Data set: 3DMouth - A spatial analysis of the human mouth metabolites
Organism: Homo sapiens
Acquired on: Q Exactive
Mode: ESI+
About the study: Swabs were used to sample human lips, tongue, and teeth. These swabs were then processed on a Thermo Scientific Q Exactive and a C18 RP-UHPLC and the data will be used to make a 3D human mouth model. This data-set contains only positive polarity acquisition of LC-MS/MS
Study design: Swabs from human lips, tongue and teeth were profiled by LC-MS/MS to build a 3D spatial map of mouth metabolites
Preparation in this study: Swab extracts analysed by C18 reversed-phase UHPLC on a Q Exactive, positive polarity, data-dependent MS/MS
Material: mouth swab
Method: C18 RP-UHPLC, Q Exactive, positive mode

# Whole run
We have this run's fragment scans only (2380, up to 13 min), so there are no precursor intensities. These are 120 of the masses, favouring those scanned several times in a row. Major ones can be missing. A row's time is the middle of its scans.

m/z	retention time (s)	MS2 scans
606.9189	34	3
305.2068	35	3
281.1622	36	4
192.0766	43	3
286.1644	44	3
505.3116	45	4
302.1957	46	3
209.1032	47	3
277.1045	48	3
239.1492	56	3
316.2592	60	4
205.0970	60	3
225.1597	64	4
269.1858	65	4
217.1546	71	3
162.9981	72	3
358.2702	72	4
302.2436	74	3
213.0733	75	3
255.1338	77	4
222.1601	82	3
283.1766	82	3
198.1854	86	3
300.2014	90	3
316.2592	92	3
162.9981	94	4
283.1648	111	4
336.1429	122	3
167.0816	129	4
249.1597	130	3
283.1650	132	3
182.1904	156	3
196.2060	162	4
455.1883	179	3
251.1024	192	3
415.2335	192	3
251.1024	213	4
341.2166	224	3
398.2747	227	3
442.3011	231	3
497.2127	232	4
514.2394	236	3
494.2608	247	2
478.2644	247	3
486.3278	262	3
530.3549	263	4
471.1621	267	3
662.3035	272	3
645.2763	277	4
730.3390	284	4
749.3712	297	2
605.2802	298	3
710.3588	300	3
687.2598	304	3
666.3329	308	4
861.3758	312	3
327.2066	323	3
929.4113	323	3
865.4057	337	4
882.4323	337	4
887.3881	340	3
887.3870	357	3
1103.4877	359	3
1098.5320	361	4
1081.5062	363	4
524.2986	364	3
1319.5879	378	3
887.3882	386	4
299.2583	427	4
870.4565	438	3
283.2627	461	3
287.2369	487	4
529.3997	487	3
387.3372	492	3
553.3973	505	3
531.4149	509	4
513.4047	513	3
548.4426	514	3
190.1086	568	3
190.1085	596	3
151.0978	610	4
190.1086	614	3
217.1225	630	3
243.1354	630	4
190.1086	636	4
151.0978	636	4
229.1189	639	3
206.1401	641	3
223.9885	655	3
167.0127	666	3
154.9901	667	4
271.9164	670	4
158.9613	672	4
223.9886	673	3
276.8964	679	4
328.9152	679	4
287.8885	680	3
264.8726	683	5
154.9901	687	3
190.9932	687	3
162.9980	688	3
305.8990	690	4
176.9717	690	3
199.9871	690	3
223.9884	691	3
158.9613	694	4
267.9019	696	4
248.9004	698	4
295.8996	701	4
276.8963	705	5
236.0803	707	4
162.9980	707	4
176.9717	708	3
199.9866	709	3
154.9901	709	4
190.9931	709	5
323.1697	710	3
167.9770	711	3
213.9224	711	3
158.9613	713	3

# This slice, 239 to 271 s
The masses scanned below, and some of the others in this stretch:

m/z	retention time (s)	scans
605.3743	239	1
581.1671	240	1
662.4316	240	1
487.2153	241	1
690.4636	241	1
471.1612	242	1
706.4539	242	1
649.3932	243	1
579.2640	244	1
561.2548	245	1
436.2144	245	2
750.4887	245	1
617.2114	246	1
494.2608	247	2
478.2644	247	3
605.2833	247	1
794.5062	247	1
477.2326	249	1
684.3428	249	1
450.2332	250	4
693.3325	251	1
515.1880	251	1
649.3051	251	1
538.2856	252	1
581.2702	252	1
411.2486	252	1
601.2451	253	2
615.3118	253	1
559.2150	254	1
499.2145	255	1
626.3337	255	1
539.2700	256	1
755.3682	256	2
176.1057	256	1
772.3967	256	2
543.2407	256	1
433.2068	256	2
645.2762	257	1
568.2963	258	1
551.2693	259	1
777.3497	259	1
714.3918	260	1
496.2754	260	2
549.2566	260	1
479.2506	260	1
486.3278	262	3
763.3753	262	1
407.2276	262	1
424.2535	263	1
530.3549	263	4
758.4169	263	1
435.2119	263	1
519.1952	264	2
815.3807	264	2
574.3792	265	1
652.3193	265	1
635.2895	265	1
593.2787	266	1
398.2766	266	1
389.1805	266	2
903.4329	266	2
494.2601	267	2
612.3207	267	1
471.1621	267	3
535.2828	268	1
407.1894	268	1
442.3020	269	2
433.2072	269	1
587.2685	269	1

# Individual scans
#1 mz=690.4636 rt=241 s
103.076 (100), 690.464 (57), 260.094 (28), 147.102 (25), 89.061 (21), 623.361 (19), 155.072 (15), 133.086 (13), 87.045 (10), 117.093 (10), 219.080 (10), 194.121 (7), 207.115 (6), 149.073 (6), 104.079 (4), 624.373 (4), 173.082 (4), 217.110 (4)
Best ion formula, uncertain: C32H68NO14+. Estimated probability 0.52.
Fragment ions:
- 87.045 = C4H7O2+
- 89.061 = C4H9O2+
- 103.076 = C5H11O2+
- 117.093 = C6H13O2+
- 133.086 = C6H13O3+
- 147.102 = C7H15O3+
- 219.080 = C16H11O+
- 260.094 = C14H14NO4+
- 690.464 = C32H68NO14+ precursor

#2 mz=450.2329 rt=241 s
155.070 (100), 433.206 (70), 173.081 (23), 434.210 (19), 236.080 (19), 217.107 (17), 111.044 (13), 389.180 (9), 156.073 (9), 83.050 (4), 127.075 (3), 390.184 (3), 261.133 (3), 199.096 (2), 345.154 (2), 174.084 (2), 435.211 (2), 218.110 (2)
[M+NH4]+ of C20H32O10, probably 1,4,7,14,17,20-hexaoxacyclohexacosane-8,13,21,26-tetrone, O=C1CCCCC(=O)OCCOCCOC(=O)CCCCC(=O)OCCOCCO1. Estimated probability 0.74. Likely class: Carboxylic acids and derivatives.
Fragment ions:
- 83.050 = C5H7O+
- 111.044 = C6H7O2+
- 173.081 = C8H13O4+
- 217.107 = C10H17O5+
- 389.180 = C18H29O9+ (C2H7NO lost)
- 433.206 = C20H33O10+ (NH3 lost)
Candidates for C20H32O10 [M+NH4]+, with the chance of each:
- 1,4,7,14,17,20-hexaoxacyclohexacosane-8,13,21,26-tetrone, O=C1CCCCC(=O)OCCOCCOC(=O)CCCCC(=O)OCCOCCO1: 0.74
- other: 0.26

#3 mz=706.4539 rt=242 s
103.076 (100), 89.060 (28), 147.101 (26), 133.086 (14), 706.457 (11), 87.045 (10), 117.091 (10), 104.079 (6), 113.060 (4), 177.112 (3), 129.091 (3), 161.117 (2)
Best ion formula, uncertain: C32H68NO15+. Estimated probability 0.78.
Fragment ions:
- 87.045 = C4H7O2+
- 89.060 = C4H9O2+
- 103.076 = C5H11O2+
- 117.091 = C6H13O2+
- 133.086 = C6H13O3+
- 147.101 = C7H15O3+
- 706.457 = C32H68NO15+ precursor

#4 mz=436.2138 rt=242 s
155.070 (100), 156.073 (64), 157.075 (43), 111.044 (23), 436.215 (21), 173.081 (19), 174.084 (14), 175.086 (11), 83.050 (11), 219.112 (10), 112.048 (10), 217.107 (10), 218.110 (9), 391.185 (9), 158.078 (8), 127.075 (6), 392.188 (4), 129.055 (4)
Likely magnesium adduct ion: MgC16H34N3O9+. Estimated probability 0.76.

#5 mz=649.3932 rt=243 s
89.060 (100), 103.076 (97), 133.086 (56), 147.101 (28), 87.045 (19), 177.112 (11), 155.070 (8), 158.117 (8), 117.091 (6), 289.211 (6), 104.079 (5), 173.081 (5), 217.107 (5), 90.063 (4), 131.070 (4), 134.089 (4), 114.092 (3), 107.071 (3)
Small ions: 89.060 C4H9O2+, 87.045 C4H7O2+.

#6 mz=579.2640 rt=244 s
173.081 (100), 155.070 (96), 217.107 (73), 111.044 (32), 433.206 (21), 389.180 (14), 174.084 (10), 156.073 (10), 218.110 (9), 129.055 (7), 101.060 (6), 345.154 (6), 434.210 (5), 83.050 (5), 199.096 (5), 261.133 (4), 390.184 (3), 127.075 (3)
C26H43O14+; most likely C26H42O14 as [M+H]+. No structure assigned. Estimated probability 0.72.
Fragment ions:
- 83.050 = C5H7O+
- 101.060 = C5H9O2+
- 111.044 = C6H7O2+
- 129.055 = C6H9O3+
- 173.081 = C8H13O4+
- 199.096 = C10H15O4+
- 217.107 = C10H17O5+
- 345.154 = C16H25O8+
- 389.180 = C18H29O9+
- 433.206 = C20H33O10+
Candidates for C26H42O14 [M+H]+, with the chance of each:
- O=C(O)CCCCC(=O)OCCOCCOC(=O)CCCCC(=O)OCCOCCOC(=O)CCCCC(=O)O (in silico): 0.18
- other: 0.82

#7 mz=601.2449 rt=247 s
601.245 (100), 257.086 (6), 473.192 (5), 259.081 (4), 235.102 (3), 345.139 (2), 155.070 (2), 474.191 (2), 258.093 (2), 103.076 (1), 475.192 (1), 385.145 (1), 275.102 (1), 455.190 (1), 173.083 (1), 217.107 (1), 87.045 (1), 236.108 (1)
C26H42NaO14+; most likely C26H42O14 as [M+Na]+. No structure assigned. Estimated probability 0.86. Likely class: Carboxylic acids and derivatives. This ion alone may not settle the call.
Fragment ions:
- 87.045 = C4H7O2+
- 103.076 = C5H11O2+
- 257.086 = C8H17O9+
- 345.139 = C12H25O11+
- 385.145 = C16H26NaO9+
- 455.190 = C20H32NaO10+
- 474.191 = C25H30O9+•
- 601.245 = C26H42NaO14+ precursor

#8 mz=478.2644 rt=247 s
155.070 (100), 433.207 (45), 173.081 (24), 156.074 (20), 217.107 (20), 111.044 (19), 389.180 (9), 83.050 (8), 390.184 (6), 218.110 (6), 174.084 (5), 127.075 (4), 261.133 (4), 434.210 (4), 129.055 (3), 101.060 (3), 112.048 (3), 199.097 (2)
C22H40NO10+; most likely C22H36O10 as [M+NH4]+. No structure assigned. A better scan would help confirm this. Estimated probability 0.75.
Fragment ions:
- 83.050 = C5H7O+
- 111.044 = C6H7O2+
- 127.075 = C7H11O2+
- 173.081 = C8H13O4+
- 217.107 = C10H17O5+
- 261.133 = C12H21O6+
- 389.180 = C18H29O9+ (C4H11NO lost)
- 433.207 = C20H33O10+ (C2H7N lost)

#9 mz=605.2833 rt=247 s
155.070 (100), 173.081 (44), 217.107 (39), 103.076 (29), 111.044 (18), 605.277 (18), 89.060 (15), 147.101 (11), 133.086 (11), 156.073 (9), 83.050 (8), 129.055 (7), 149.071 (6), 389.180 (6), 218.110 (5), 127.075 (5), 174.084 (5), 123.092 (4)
Best ion formula, uncertain: C28H45O14+. A better scan would help confirm this. Estimated probability 0.72.
Fragment ions:
- 83.050 = C5H7O+
- 89.060 = C4H9O2+
- 103.076 = C5H11O2+
- 111.044 = C6H7O2+
- 127.075 = C7H11O2+
- 129.055 = C6H9O3+
- 133.086 = C6H13O3+
- 147.101 = C7H15O3+
- 173.081 = C8H13O4+
- 217.107 = C10H17O5+
- 389.180 = C18H29O9+
- 605.277 = C28H45O14+ precursor

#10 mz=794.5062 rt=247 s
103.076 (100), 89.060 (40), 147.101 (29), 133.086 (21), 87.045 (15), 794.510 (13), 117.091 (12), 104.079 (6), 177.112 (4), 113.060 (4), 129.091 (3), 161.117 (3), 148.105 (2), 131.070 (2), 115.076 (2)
Best ion formula, uncertain: C36H76NO17+. Estimated probability 0.78.
Fragment ions:
- 87.045 = C4H7O2+
- 89.060 = C4H9O2+
- 103.076 = C5H11O2+
- 113.060 = C6H9O2+
- 117.091 = C6H13O2+
- 133.086 = C6H13O3+
- 147.101 = C7H15O3+
- 177.112 = C8H17O4+
- 794.510 = C36H76NO17+ precursor
Candidates for C36H72O17 [M+NH4]+, with the chance of each:
- C=CCOCCOCCOCCOCCOCCOCCOCCOCCOCCOCCOCCOCCOCCOCCOCCOCCOC: 0.39
- C=COCCCOCCOCCOCCOCCOCCOCCOCCOCCOCCOCCOCCOCCOCCOCCOCCOC: 0.06
- other: 0.55

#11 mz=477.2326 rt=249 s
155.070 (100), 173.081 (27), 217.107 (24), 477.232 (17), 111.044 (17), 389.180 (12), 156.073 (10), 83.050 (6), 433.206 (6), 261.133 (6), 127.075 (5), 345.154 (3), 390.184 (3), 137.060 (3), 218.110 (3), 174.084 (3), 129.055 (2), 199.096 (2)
C22H37O11+; most likely C22H36O11 as [M+H]+. No structure assigned. Estimated probability 0.79.
Fragment ions:
- 83.050 = C5H7O+
- 111.044 = C6H7O2+
- 127.075 = C7H11O2+
- 173.081 = C8H13O4+
- 217.107 = C10H17O5+
- 261.133 = C12H21O6+
- 389.180 = C18H29O9+ (C4H8O2 lost)
- 433.206 = C20H33O10+ (C2H4O lost)
- 477.232 = C22H37O11+ precursor
Candidates for C22H36O11 [M+H]+, with the chance of each:
- O=C1CCCCC(=O)OCCOCCOC(=O)CCCCC(=O)OCCOCCOCCO1 (in silico): 0.20
- other: 0.80

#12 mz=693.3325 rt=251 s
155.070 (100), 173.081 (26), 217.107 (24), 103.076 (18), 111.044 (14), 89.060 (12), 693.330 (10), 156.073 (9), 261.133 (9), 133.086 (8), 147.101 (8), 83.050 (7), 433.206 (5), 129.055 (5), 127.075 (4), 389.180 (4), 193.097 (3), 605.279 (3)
C32H53O16+; most likely C32H52O16 as [M+H]+. No structure assigned. Estimated probability 0.75.
Fragment ions:
- 83.050 = C5H7O+
- 89.060 = C4H9O2+
- 103.076 = C5H11O2+
- 111.044 = C6H7O2+
- 127.075 = C7H11O2+
- 129.055 = C6H9O3+
- 133.086 = C6H13O3+
- 147.101 = C7H15O3+
- 173.081 = C8H13O4+
- 217.107 = C10H17O5+
- 261.133 = C12H21O6+
- 389.180 = C18H29O9+
- 433.206 = C20H33O10+
- 693.330 = C32H53O16+ precursor

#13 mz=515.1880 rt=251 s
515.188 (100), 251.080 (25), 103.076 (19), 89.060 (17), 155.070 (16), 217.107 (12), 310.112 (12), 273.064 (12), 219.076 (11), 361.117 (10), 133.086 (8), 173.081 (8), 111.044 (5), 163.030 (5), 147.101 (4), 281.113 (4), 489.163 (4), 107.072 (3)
Comes out with scan 11, and the two masses fit one molecule, C22H36O11, as [M+H]+ there and [M+K]+ here. The ion is then C22H36KO11+.
Fragment ions:
- 89.060 = C4H9O2+
- 103.076 = C5H11O2+
- 107.072 = C4H11O3+
- 111.044 = C6H7O2+
- 133.086 = C6H13O3+
- 147.101 = C7H15O3+
- 173.081 = C8H13O4+
- 217.107 = C10H17O5+
- 361.117 = C15H21O10+
- 515.188 = C22H36KO11+ precursor

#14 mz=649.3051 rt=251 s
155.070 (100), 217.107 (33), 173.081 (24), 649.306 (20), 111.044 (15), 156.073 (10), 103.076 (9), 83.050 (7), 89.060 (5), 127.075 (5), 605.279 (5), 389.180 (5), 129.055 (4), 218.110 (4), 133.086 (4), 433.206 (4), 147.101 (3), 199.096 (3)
Best ion formula, uncertain: C30H49O15+. Estimated probability 0.66.
Fragment ions:
- 83.050 = C5H7O+
- 89.060 = C4H9O2+
- 103.076 = C5H11O2+
- 111.044 = C6H7O2+
- 127.075 = C7H11O2+
- 129.055 = C6H9O3+
- 173.081 = C8H13O4+
- 217.107 = C10H17O5+
- 389.180 = C18H29O9+
- 605.279 = C28H45O14+ (C2H4O lost)
- 649.306 = C30H49O15+ precursor
Candidates for C30H48O15 [M+H]+, with the chance of each:
- O=C1CCCCC(=O)OCCOCCOC(=O)CCCCC(=O)OCCOCCOC(=O)CCCCC(=O)OCCOCCO1 (in silico): 0.22
- other: 0.78

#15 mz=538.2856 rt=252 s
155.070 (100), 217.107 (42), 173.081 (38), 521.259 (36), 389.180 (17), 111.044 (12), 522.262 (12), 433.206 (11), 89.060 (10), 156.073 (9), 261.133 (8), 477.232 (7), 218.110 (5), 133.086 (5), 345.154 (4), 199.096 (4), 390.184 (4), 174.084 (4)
C24H44NO12+; most likely C24H40O12 as [M+NH4]+. No structure assigned. Estimated probability 0.88. Likely class: Carboxylic acids and derivatives.
Fragment ions:
- 89.060 = C4H9O2+
- 111.044 = C6H7O2+
- 133.086 = C6H13O3+
- 173.081 = C8H13O4+
- 199.096 = C10H15O4+
- 217.107 = C10H17O5+
- 261.133 = C12H21O6+
- 345.154 = C16H25O8+
- 389.180 = C18H29O9+
- 433.206 = C20H33O10+
- 477.232 = C22H37O11+ (C2H7NO lost)
- 521.259 = C24H41O12+ (NH3 lost)

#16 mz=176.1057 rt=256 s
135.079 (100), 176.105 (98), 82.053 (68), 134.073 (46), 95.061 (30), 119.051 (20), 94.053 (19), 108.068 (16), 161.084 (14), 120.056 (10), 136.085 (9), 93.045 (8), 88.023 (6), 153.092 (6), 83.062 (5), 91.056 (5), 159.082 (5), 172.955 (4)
Small ions: 83.062 C4H7N2+.

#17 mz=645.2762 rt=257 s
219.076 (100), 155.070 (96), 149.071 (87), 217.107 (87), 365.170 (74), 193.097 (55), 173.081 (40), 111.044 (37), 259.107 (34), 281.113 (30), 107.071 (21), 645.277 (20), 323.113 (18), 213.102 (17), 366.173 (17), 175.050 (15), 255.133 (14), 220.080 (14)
Small ions: 107.071 C4H11O3+.

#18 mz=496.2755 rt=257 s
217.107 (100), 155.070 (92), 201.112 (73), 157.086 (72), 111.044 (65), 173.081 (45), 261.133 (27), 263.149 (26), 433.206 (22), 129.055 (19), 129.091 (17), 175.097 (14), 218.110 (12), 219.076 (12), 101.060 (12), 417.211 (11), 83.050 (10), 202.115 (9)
Best ion formula, uncertain: C22H42NO11+. Estimated probability 0.55.
Fragment ions:
- 83.050 = C5H7O+
- 101.060 = C5H9O2+
- 111.044 = C6H7O2+
- 129.055 = C6H9O3+
- 129.091 = C7H13O2+
- 157.086 = C8H13O3+
- 173.081 = C8H13O4+
- 175.097 = C8H15O4+
- 201.112 = C10H17O4+
- 217.107 = C10H17O5+
- 261.133 = C12H21O6+
- 263.149 = C12H23O6+
- 417.211 = C20H33O9+
- 433.206 = C20H33O10+

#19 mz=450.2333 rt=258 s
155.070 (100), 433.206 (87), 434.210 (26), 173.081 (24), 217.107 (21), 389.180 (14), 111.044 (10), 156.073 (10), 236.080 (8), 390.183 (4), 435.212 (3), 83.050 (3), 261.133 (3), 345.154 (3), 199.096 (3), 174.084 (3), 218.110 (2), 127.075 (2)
[M+NH4]+ of C20H32O10, probably 1,4,7,14,17,20-hexaoxacyclohexacosane-8,13,21,26-tetrone, O=C1CCCCC(=O)OCCOCCOC(=O)CCCCC(=O)OCCOCCO1. Estimated probability 0.74. Likely class: Carboxylic acids and derivatives.
Fragment ions:
- 111.044 = C6H7O2+
- 173.081 = C8H13O4+
- 217.107 = C10H17O5+
- 389.180 = C18H29O9+ (C2H7NO lost)
- 433.206 = C20H33O10+ (NH3 lost)
Candidates for C20H32O10 [M+NH4]+, with the chance of each:
- 1,4,7,14,17,20-hexaoxacyclohexacosane-8,13,21,26-tetrone, O=C1CCCCC(=O)OCCOCCOC(=O)CCCCC(=O)OCCOCCO1: 0.74
- other: 0.26

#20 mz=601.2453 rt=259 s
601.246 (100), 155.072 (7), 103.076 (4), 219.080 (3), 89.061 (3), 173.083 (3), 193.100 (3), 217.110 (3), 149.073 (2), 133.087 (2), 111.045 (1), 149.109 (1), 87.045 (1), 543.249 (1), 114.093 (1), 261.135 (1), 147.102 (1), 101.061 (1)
C26H42NaO14+; most likely C26H42O14 as [M+Na]+. No structure assigned. Estimated probability 0.79. Likely class: Carboxylic acids and derivatives. This ion alone may not settle the call.
Fragment ions:
- 87.045 = C4H7O2+
- 89.061 = C4H9O2+
- 101.061 = C5H9O2+
- 103.076 = C5H11O2+
- 111.045 = C6H7O2+
- 133.087 = C6H13O3+
- 147.102 = C7H15O3+
- 261.135 = C12H21O6+
- 543.249 = C26H39O12+
- 601.246 = C26H42NaO14+ precursor

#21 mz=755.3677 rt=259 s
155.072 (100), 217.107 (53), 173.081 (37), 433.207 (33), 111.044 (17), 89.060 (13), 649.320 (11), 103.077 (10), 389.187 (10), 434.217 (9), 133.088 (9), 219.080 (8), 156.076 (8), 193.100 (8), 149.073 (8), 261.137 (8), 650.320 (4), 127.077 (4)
The ion is C34H59O18+. Estimated probability 0.95.
Fragment ions:
- 89.060 = C4H9O2+
- 103.077 = C5H11O2+
- 111.044 = C6H7O2+
- 173.081 = C8H13O4+
- 217.107 = C10H17O5+
- 219.080 = C16H11O+
- 433.207 = C20H33O10+

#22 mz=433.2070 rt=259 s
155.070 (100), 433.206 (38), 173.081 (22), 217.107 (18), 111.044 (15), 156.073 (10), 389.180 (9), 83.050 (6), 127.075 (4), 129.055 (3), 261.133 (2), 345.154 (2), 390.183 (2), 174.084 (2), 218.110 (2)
[M+H]+ of C20H32O10; best candidate, uncertain: 1,4,7,14,17,20-hexaoxacyclohexacosane-8,13,21,26-tetrone, O=C1CCCCC(=O)OCCOCCOC(=O)CCCCC(=O)OCCOCCO1. Estimated probability 0.67. Likely class: Carboxylic acids and derivatives.
Fragment ions:
- 83.050 = C5H7O+
- 111.044 = C6H7O2+
- 127.075 = C7H11O2+
- 173.081 = C8H13O4+
- 217.107 = C10H17O5+
- 389.180 = C18H29O9+ (C2H4O lost)
- 433.206 = C20H33O10+ precursor
Candidates for C20H32O10 [M+H]+, with the chance of each:
- 1,4,7,14,17,20-hexaoxacyclohexacosane-8,13,21,26-tetrone, O=C1CCCCC(=O)OCCOCCOC(=O)CCCCC(=O)OCCOCCO1: 0.67
- other: 0.33

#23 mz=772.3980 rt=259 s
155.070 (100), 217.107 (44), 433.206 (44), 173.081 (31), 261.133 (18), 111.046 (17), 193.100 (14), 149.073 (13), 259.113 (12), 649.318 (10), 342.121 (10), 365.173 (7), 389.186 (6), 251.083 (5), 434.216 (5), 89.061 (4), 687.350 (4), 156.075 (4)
C34H62NO18+; most likely C34H58O18 as [M+NH4]+. No structure assigned. Estimated probability 0.88.
Fragment ions:
- 173.081 = C8H13O4+
- 217.107 = C10H17O5+
- 259.113 = C19H15O+
- 261.133 = C12H21O6+
- 342.121 = C15H20NO8+
- 365.173 = C23H25O4+
- 433.206 = C20H33O10+

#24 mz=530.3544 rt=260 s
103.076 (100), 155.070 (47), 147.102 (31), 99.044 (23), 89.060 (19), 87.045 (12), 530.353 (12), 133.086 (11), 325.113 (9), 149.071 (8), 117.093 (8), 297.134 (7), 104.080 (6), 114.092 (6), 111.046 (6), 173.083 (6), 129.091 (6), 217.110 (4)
Best ion formula, uncertain: C24H52NO11+. Estimated probability 0.65.
Fragment ions:
- 87.045 = C4H7O2+
- 89.060 = C4H9O2+
- 99.044 = C5H7O2+
- 103.076 = C5H11O2+
- 129.091 = C7H13O2+
- 133.086 = C6H13O3+
- 147.102 = C7H15O3+
- 530.353 = C24H52NO11+ precursor

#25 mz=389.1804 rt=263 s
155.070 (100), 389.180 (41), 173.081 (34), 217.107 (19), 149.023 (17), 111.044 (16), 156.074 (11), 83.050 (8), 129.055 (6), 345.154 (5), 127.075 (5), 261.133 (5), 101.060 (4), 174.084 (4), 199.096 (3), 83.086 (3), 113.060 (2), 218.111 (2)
[M+H]+ of C18H28O9; a weak lead is 1,4,7,14,17-pentaoxacyclotricosane-8,13,18,23-tetrone, O=C1CCCCC(=O)OCCOC(=O)CCCCC(=O)OCCOCCO1 or something close to it. Estimated probability 0.52.
Fragment ions:
- 83.050 = C5H7O+
- 111.044 = C6H7O2+
- 127.075 = C7H11O2+
- 129.055 = C6H9O3+
- 149.023 = C8H5O3+
- 173.081 = C8H13O4+
- 217.107 = C10H17O5+
- 261.133 = C12H21O6+
- 345.154 = C16H25O8+ (C2H4O lost)
- 389.180 = C18H29O9+ precursor
Candidates for C18H28O9 [M+H]+, with the chance of each:
- 1,4,7,14,17-pentaoxacyclotricosane-8,13,18,23-tetrone, O=C1CCCCC(=O)OCCOC(=O)CCCCC(=O)OCCOCCO1: 0.38
- other: 0.62

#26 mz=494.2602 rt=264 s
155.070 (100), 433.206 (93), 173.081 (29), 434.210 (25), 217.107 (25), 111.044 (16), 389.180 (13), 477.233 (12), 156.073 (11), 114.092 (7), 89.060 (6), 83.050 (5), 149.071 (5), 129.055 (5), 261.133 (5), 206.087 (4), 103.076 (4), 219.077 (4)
C22H40NO11+; most likely C22H36O11 as [M+NH4]+. No structure assigned. Estimated probability 0.88. Likely class: Carboxylic acids and derivatives.
Fragment ions:
- 83.050 = C5H7O+
- 89.060 = C4H9O2+
- 103.076 = C5H11O2+
- 111.044 = C6H7O2+
- 129.055 = C6H9O3+
- 173.081 = C8H13O4+
- 217.107 = C10H17O5+
- 261.133 = C12H21O6+
- 389.180 = C18H29O9+
- 433.206 = C20H33O10+ (C2H7NO lost)
- 477.233 = C22H37O11+ (NH3 lost)
Candidates for C22H36O11 [M+NH4]+, with the chance of each:
- O=C1CCCCC(=O)OCCOCCOC(=O)CCCCC(=O)OCCOCCOCCO1 (in silico): 0.09
- O=C1CCCCC(=O)OCCOC(=O)CCCCC(=O)OCCOCCOCCOCCO1 (in silico): 0.03
- other: 0.88

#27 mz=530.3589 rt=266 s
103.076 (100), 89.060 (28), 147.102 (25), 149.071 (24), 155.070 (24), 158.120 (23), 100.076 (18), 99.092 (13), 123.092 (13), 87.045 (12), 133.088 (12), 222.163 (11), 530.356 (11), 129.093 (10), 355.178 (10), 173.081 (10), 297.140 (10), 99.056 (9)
Small ions: 123.092 C7H11N2+, 99.092 C5H11N2+, 99.056 C4H7N2O+, 89.060 C4H9O2+, 87.045 C4H7O2+.

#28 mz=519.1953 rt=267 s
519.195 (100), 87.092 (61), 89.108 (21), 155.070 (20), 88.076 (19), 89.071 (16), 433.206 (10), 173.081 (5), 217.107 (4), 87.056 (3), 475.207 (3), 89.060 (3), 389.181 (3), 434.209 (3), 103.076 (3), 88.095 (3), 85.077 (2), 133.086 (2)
Small ions: 89.108 C4H13N2+, 89.071 C3H9N2O+, 88.076 C4H10NO+, 87.092 C4H11N2+, 87.056 C3H7N2O+.

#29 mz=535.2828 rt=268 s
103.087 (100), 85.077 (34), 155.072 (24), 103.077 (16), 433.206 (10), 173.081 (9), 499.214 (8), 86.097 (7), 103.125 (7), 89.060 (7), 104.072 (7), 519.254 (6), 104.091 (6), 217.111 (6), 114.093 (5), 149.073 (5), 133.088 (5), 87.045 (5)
Small ions: 104.072 C4H10NO2+, 103.125 C5H15N2+, 103.087 C4H11N2O+, 103.077 C5H11O2+, 89.060 C4H9O2+, 86.097 C5H12N+, 85.077 C4H9N2+.

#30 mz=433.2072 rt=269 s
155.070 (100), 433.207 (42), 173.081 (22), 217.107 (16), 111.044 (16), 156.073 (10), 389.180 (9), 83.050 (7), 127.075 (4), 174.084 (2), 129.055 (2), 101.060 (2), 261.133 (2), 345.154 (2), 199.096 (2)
[M+H]+ of C20H32O10; best candidate, uncertain: 1,4,7,14,17,20-hexaoxacyclohexacosane-8,13,21,26-tetrone, O=C1CCCCC(=O)OCCOCCOC(=O)CCCCC(=O)OCCOCCO1. Estimated probability 0.67. Likely class: Carboxylic acids and derivatives.
Fragment ions:
- 83.050 = C5H7O+
- 111.044 = C6H7O2+
- 127.075 = C7H11O2+
- 173.081 = C8H13O4+
- 217.107 = C10H17O5+
- 389.180 = C18H29O9+ (C2H4O lost)
- 433.207 = C20H33O10+ precursor
Candidates for C20H32O10 [M+H]+, with the chance of each:
- 1,4,7,14,17,20-hexaoxacyclohexacosane-8,13,21,26-tetrone, O=C1CCCCC(=O)OCCOCCOC(=O)CCCCC(=O)OCCOCCO1: 0.67
- other: 0.33

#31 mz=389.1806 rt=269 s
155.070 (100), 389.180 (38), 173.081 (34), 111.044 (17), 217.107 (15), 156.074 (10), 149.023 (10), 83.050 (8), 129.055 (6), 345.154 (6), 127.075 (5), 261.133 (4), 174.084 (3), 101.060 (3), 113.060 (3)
[M+H]+ of C18H28O9; a weak lead is 1,4,7,14,17-pentaoxacyclotricosane-8,13,18,23-tetrone, O=C1CCCCC(=O)OCCOC(=O)CCCCC(=O)OCCOCCO1 or something close to it. Estimated probability 0.52.
Fragment ions:
- 83.050 = C5H7O+
- 111.044 = C6H7O2+
- 127.075 = C7H11O2+
- 129.055 = C6H9O3+
- 149.023 = C8H5O3+
- 173.081 = C8H13O4+
- 217.107 = C10H17O5+
- 261.133 = C12H21O6+
- 345.154 = C16H25O8+ (C2H4O lost)
- 389.180 = C18H29O9+ precursor
Candidates for C18H28O9 [M+H]+, with the chance of each:
- 1,4,7,14,17-pentaoxacyclotricosane-8,13,18,23-tetrone, O=C1CCCCC(=O)OCCOC(=O)CCCCC(=O)OCCOCCO1: 0.38
- other: 0.62

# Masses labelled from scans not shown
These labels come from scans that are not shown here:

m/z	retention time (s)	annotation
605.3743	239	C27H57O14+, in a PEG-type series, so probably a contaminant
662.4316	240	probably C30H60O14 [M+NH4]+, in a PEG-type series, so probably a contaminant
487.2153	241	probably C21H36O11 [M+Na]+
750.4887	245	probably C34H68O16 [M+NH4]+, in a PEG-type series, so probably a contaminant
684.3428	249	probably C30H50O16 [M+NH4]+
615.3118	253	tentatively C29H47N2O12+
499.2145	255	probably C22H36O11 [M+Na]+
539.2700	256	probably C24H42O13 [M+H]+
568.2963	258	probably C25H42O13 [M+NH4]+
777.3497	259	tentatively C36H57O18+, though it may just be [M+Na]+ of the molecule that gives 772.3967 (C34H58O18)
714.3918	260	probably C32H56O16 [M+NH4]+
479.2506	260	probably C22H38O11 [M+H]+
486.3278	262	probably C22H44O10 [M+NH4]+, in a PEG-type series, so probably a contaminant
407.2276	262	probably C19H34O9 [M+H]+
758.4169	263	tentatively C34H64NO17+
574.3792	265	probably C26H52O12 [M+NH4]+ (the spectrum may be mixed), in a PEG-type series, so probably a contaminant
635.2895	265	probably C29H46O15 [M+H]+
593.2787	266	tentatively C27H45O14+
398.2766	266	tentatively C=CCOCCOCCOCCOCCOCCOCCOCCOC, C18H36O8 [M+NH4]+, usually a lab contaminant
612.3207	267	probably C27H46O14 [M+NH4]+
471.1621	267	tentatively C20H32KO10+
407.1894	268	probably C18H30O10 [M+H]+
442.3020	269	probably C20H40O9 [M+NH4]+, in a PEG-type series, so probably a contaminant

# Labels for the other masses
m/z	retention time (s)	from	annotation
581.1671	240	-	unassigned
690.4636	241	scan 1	tentatively C32H68NO14+, in a PEG-type series, so probably a contaminant
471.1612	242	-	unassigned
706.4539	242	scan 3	tentatively C32H68NO15+, in a PEG-type series, so probably a contaminant
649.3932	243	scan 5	unassigned
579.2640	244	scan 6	probably C26H42O14 [M+H]+
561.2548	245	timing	probably [M+H-H2O]+ of the molecule that gives 579.2640 (C26H42O14)
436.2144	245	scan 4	probably a magnesium adduct ion
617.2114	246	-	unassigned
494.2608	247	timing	probably [M+NH4]+ of the molecule that gives 477.2326 (C22H36O11)
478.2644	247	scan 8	probably C22H36O10 [M+NH4]+
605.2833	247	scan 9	tentatively C28H45O14+
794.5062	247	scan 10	tentatively C36H76NO17+, in a PEG-type series, so probably a contaminant
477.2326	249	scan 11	probably C22H36O11 [M+H]+
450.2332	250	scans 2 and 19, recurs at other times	likely 1,4,7,14,17,20-hexaoxacyclohexacosane-8,13,21,26-tetrone, C20H32O10 [M+NH4]+, usually a lab contaminant (perhaps background, or a peak's tail)
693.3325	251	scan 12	probably C32H52O16 [M+H]+
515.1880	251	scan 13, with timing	probably [M+K]+ of the molecule that gives 477.2326 (C22H36O11)
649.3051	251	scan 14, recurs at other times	tentatively C30H49O15+ (perhaps background, or a peak's tail)
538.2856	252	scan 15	probably C24H40O12 [M+NH4]+
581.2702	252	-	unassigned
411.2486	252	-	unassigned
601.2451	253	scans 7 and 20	probably C26H42O14 [M+Na]+
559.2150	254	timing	probably [M+K]+ of the molecule that gives 538.2856 (C24H40O12)
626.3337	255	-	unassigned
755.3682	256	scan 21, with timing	probably [M+H]+ of the molecule that gives 772.3967 (C34H58O18)
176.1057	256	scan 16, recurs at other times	unassigned (perhaps background, or a peak's tail)
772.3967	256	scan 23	probably C34H58O18 [M+NH4]+
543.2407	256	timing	probably [M+Na]+ of the molecule that gives 538.2856 (C24H40O12)
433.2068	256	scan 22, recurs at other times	tentatively 1,4,7,14,17,20-hexaoxacyclohexacosane-8,13,21,26-tetrone, C20H32O10 [M+H]+, usually a lab contaminant (perhaps background, or a peak's tail)
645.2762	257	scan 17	unassigned
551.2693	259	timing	probably [M+H]+ of the molecule that gives 568.2963 (C25H42O13)
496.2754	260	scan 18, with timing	probably [M+NH4]+ of the molecule that gives 479.2506 (C22H38O11)
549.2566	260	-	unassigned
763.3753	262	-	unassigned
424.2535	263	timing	probably [M+NH4]+ of the molecule that gives 407.2276 (C19H34O9)
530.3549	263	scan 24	tentatively C24H52NO11+, in a PEG-type series, so probably a contaminant
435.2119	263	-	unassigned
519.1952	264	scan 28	unassigned
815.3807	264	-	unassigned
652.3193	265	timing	probably [M+NH4]+ of the molecule that gives 635.2895 (C29H46O15)
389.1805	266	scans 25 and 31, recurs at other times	tentatively 1,4,7,14,17-pentaoxacyclotricosane-8,13,18,23-tetrone or an isomer, C18H28O9 [M+H]+, usually a lab contaminant (perhaps background, or a peak's tail)
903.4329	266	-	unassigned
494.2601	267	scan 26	probably C22H36O11 [M+NH4]+
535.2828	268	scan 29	unassigned
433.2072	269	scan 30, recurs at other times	tentatively 1,4,7,14,17,20-hexaoxacyclohexacosane-8,13,21,26-tetrone, C20H32O10 [M+H]+, usually a lab contaminant (perhaps background, or a peak's tail)
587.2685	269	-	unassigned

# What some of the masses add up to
- At 244 s, 2 masses probably come from one molecule, C26H42O14: 579.2640 [M+H]+ and 561.2548 [M+H-H2O]+.
- At 249 s, 3 masses probably come from one molecule, C22H36O11: 477.2326 [M+H]+, 494.2608 [M+NH4]+ and 515.1880 [M+K]+.
- At 252 s, 3 masses probably come from one molecule, C24H40O12: 538.2856 [M+NH4]+, 543.2407 [M+Na]+ and 559.2150 [M+K]+.
- At 256 s, 2 masses probably come from one molecule, C34H58O18: 772.3967 [M+NH4]+ and 755.3682 [M+H]+.
- At 258 s, 2 masses probably come from one molecule, C25H42O13: 568.2963 [M+NH4]+ and 551.2693 [M+H]+.
- At 260 s, 2 masses probably come from one molecule, C22H38O11: 479.2506 [M+H]+ and 496.2754 [M+NH4]+.
- At 262 s, 2 masses probably come from one molecule, C19H34O9: 407.2276 [M+H]+ and 424.2535 [M+NH4]+.
- At 265 s, 2 masses probably come from one molecule, C29H46O15: 635.2895 [M+H]+ and 652.3193 [M+NH4]+.